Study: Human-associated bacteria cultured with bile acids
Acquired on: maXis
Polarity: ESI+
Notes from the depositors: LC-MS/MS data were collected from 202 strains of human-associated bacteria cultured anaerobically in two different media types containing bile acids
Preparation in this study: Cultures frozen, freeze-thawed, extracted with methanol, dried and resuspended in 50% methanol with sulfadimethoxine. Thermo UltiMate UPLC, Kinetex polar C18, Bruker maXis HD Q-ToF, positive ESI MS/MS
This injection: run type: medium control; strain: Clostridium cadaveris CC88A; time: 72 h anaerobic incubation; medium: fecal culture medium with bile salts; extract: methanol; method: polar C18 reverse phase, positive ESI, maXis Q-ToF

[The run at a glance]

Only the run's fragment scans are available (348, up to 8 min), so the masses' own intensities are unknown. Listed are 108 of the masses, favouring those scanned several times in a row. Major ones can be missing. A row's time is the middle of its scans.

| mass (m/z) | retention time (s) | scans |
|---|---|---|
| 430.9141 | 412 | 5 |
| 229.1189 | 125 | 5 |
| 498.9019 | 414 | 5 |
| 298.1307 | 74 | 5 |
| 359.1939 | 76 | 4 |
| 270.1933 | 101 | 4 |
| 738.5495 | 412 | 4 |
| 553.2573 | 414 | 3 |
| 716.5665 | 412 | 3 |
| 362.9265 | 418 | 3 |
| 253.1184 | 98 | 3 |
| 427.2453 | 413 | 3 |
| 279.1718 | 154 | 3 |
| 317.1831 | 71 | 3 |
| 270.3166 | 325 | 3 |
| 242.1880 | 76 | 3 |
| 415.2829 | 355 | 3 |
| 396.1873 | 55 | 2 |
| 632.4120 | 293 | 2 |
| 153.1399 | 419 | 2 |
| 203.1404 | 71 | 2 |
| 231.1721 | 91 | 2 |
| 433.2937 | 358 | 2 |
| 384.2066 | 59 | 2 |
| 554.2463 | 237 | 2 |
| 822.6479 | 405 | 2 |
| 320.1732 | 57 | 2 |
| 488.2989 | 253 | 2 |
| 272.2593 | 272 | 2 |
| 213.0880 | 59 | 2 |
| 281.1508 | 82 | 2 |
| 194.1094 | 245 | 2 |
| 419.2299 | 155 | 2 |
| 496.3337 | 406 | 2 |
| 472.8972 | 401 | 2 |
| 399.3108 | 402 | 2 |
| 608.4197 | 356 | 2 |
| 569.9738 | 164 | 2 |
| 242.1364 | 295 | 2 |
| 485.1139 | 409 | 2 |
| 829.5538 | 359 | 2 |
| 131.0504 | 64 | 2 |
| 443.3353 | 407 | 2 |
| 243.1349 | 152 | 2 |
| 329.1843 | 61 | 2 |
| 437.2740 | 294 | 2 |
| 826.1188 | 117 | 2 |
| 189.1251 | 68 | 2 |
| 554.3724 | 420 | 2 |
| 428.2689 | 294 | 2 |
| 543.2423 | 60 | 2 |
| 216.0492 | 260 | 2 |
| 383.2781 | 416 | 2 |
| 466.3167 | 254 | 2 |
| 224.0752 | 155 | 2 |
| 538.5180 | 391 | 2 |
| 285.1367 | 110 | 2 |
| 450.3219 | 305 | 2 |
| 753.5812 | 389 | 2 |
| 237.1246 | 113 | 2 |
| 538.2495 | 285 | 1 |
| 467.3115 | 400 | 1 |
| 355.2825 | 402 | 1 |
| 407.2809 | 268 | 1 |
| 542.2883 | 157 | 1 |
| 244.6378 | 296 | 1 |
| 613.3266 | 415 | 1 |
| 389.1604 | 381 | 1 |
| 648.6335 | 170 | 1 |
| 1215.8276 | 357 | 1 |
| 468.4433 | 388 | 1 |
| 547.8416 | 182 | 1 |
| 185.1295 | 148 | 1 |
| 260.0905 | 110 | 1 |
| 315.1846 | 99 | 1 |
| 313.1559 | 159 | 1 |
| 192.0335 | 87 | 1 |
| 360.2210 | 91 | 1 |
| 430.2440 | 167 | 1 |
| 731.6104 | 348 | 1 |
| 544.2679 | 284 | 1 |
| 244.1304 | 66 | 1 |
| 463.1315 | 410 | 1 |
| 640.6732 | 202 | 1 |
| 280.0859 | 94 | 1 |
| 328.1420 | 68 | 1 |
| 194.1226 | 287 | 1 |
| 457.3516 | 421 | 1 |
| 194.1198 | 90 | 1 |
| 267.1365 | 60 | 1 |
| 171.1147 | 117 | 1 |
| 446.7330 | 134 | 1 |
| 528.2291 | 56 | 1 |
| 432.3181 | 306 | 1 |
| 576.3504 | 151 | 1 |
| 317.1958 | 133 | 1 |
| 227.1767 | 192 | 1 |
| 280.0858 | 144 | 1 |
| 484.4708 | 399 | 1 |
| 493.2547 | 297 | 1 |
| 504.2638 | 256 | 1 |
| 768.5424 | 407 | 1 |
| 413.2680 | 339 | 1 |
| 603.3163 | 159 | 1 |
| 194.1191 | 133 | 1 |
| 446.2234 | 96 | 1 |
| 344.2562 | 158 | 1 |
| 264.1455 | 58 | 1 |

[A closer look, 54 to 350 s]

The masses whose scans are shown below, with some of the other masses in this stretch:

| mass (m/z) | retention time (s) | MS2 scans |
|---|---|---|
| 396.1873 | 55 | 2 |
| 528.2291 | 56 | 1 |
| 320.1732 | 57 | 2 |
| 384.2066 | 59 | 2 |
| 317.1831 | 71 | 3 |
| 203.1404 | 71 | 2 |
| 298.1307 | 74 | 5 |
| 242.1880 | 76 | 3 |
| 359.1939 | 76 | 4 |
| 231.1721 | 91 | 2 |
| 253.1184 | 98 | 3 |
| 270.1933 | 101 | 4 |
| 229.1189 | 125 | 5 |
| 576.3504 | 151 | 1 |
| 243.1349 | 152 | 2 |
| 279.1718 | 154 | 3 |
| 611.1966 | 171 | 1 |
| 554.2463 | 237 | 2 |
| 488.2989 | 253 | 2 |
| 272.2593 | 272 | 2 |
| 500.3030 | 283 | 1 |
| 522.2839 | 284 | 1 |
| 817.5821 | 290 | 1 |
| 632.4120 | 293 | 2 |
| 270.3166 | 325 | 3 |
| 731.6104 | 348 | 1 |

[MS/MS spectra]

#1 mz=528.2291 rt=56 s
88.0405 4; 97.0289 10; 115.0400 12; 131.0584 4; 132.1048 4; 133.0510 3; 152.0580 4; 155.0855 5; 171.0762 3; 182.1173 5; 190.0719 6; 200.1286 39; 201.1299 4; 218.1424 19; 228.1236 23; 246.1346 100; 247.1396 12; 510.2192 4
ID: Composition C21H38NO14+; not identified further.
Peak formulas, by exact mass: 97.0289 = C5H5O2+; 155.0855 = C12H11+; 182.1173 = C10H16NO2+; 190.0719 = C7H12NO5+; 200.1286 = C10H18NO3+; 228.1236 = C11H18NO4+; 246.1346 = C11H20NO5+

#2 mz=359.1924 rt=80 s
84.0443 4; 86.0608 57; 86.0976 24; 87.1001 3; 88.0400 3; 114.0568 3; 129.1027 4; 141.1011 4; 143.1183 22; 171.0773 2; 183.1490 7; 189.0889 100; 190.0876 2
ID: C15H27N4O6+; most likely C15H26N4O6 as [M+H]+. No structure assigned.
Candidates for C15H26N4O6 [M+H]+, with the chance of each: CC(C)CC(NC(=O)CN)C(=O)N1CC(O)CC1C(=O)NCC(=O)O (in silico) 0.10; CCC(C)C(NC(=O)CN)C(=O)N1CC(O)CC1C(=O)NCC(=O)O (in silico) 0.04; something else 0.86
Peak formulas, by exact mass: 86.0608 = C4H8NO+; 129.1027 = C6H13N2O+; 143.1183 = C7H15N2O+; 183.1490 = C10H19N2O+; 189.0889 = C10H11N3O+•

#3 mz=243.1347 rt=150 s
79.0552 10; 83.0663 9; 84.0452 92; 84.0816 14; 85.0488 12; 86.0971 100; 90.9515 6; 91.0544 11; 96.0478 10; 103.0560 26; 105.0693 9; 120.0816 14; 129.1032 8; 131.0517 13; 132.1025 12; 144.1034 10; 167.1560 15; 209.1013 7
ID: Composition C11H19N2O4+; not identified further. Class: Carboxylic acids and derivatives.
Peak formulas, by exact mass: 79.0552 = C6H7+; 84.0452 = C4H6NO+; 84.0816 = C5H10N+; 86.0971 = C5H12N+; 91.0544 = C7H7+; 105.0693 = C8H9+; 120.0816 = C8H10N+; 132.1025 = C6H14NO2+

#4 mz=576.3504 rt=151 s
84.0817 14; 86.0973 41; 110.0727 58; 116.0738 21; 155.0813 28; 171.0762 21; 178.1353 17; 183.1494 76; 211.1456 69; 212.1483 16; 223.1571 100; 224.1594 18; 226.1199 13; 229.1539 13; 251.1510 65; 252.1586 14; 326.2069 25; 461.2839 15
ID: C28H46N7O6+; most likely C28H45N7O6 as [M+H]+. No structure assigned. Class: Polypeptides.
Candidates for C28H45N7O6 [M+H]+, with the chance of each: CC(C)CC(NC(=O)C1CCCN1C(=O)C(CC(C)C)NC(=O)C(N)Cc1cnc[nH]1)C(=O)N1CCCC1C(=O)O 0.05; CCC(C)C(NC(=O)C1CCCN1C(=O)C(NC(=O)C(N)Cc1cnc[nH]1)C(C)CC)C(=O)N1CCCC1C(=O)O (in silico) 0.04; CC(C)CC(N)C(=O)NC(Cc1cnc[nH]1)C(=O)N1CCCC1C(=O)NC(CC(C)C)C(=O)N1CCCC1C(=O)O (in silico) 0.03; something else 0.88
Peak formulas, by exact mass: 84.0817 = C5H10N+; 86.0973 = C5H12N+; 155.0813 = C7H11N2O2+; 171.0762 = C7H11N2O3+; 178.1353 = C12H18O+•; 183.1494 = C10H19N2O+; 223.1571 = C13H21NO2+•; 229.1539 = C11H21N2O3+; 251.1510 = C12H19N4O2+; 252.1586 = C14H22NO3+

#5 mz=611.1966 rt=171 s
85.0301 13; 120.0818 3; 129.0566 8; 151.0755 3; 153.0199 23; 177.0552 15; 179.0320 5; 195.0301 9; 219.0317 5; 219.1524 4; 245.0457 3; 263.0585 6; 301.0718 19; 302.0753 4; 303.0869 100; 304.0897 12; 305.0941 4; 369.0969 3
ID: C28H34O15, seen as [M+H]+. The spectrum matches Hesperidin, COc1ccc(C2CC(=O)c3c(O)cc(OC4OC(COC5OC(C)C(O)C(O)C5O)C(O)C(O)C4O)cc3O2)cc1O (MSI level 2). The spectrum does not separate it from Neohesperidin (COc1ccc(C2CC(=O)c3c(O)cc(OC4OC(CO)C(O)C(O)C4OC4OC(C)C(O)C(O)C4O)cc3O2)cc1O).
Peak formulas, by exact mass: 151.0755 = C9H11O2+; 177.0552 = C10H9O3+; 245.0457 = C13H9O5+; 301.0718 = C16H13O6+; 303.0869 = C16H15O6+; 369.0969 = C20H17O7+

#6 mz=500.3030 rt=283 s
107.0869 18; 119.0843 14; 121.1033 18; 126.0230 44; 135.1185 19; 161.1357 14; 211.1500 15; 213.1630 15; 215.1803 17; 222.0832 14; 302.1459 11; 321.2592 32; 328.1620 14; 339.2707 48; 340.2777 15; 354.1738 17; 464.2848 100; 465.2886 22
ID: [M+H]+ of C26H45NO6S; a weak lead is Taurodeoxycholic acid, CC(CCC(=O)NCCS(=O)(=O)O)C1CCC2C3CCC4CC(O)CCC4(C)C3CC(O)C12C or something close to it.
Candidates for C26H45NO6S [M+H]+, with the chance of each: Taurodeoxycholic acid, CC(CCC(=O)NCCS(=O)(=O)O)C1CCC2C3CCC4CC(O)CCC4(C)C3CC(O)C12C 0.11; CC(CCC(=O)NCCS(=O)(=O)O)C1CCC2C1C(C)CC1C2C(O)CC2CC(O)CCC21C 0.06; something else 0.83
Peak formulas, by exact mass: 161.1357 = C9H21S+; 213.1630 = C16H21+; 215.1803 = C16H23+; 339.2707 = C21H39OS+; 354.1738 = C18H28NO4S+; 464.2848 = C26H42NO4S+ (2 H2O lost)

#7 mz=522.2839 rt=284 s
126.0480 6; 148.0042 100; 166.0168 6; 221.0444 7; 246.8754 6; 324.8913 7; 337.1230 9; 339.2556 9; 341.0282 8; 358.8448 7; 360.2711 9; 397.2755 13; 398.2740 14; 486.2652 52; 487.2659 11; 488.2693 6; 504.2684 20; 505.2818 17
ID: Appears at about the same time as scan 6, and together they fit one molecule, C26H45NO6S, as [M+H]+ there and [M+Na]+ here. The ion is then C26H45NNaO6S+.
Candidates for C26H45NO6S [M+Na]+, with the chance of each: Taurodeoxycholic acid, CC(CCC(=O)NCCS(=O)(=O)O)C1CCC2C3CCC4CC(O)CCC4(C)C3CC(O)C12C 0.11; Taurochenodeoxycholic acid, CC(CCC(=O)NCCS(=O)(=O)O)C1CCC2C3C(O)CC4CC(O)CCC4(C)C3CCC12C 0.05; something else 0.84
Peak formulas, by exact mass: 148.0042 = C2H7NNaO3S+; 166.0168 = C4H8NO4S+; 398.2740 = C22H40NO3S+; 505.2818 = C26H44NNaO5S+•

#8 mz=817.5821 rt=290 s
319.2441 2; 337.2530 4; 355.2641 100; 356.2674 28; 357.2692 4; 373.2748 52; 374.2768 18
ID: Composition C48H81O10+; not identified further.
Peak formulas, by exact mass: 337.2530 = C24H33O+; 355.2641 = C24H35O2+; 373.2748 = C24H37O3+

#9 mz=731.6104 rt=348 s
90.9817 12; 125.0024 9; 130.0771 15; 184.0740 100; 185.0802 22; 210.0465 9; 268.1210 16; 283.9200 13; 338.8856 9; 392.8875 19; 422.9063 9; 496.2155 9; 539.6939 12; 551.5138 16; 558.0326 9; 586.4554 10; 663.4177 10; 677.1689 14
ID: Level 3: SM 36:1;O2 | C41H83N2O6P | [M+H]+.
Peak formulas, by exact mass: 184.0740 = C5H15NO4P+; 551.5138 = C34H67N2O3+

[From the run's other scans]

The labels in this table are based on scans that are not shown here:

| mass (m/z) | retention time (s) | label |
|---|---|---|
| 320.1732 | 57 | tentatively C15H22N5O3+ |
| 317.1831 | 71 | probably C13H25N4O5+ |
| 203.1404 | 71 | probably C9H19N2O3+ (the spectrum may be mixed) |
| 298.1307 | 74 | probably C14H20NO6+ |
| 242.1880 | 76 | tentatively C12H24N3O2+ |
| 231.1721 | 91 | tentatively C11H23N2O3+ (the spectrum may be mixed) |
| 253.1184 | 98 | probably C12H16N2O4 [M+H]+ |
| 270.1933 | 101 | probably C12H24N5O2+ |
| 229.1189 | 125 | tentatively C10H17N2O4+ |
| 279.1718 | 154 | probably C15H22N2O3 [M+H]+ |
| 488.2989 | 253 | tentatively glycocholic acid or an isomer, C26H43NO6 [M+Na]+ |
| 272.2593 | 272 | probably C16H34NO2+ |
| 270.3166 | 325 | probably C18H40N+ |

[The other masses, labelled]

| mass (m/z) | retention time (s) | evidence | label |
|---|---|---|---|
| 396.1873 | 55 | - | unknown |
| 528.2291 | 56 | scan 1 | C21H38NO14+ |
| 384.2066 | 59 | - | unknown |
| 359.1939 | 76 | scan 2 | probably C15H26N4O6 [M+H]+ |
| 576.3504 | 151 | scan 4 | probably C28H45N7O6 [M+H]+ |
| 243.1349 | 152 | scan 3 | C11H19N2O4+ |
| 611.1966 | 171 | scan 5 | putatively Hesperidin or an isomer, C28H34O15 [M+H]+ |
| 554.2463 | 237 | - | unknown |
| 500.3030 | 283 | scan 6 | tentatively Taurodeoxycholic acid or an isomer, C26H45NO6S [M+H]+ |
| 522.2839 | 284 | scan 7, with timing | probably [M+Na]+ of the molecule that gives 500.3030 (tentatively Taurodeoxycholic acid or an isomer) |
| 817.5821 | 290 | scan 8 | C48H81O10+ |
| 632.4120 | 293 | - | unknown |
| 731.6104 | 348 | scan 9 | SM 36:1;O2, C41H83N2O6P [M+H]+ |

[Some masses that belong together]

- At 283 s, 2 masses probably come from one molecule, tentatively Taurodeoxycholic acid or an isomer (C26H45NO6S): 500.3030 [M+H]+ and 522.2839 [M+Na]+.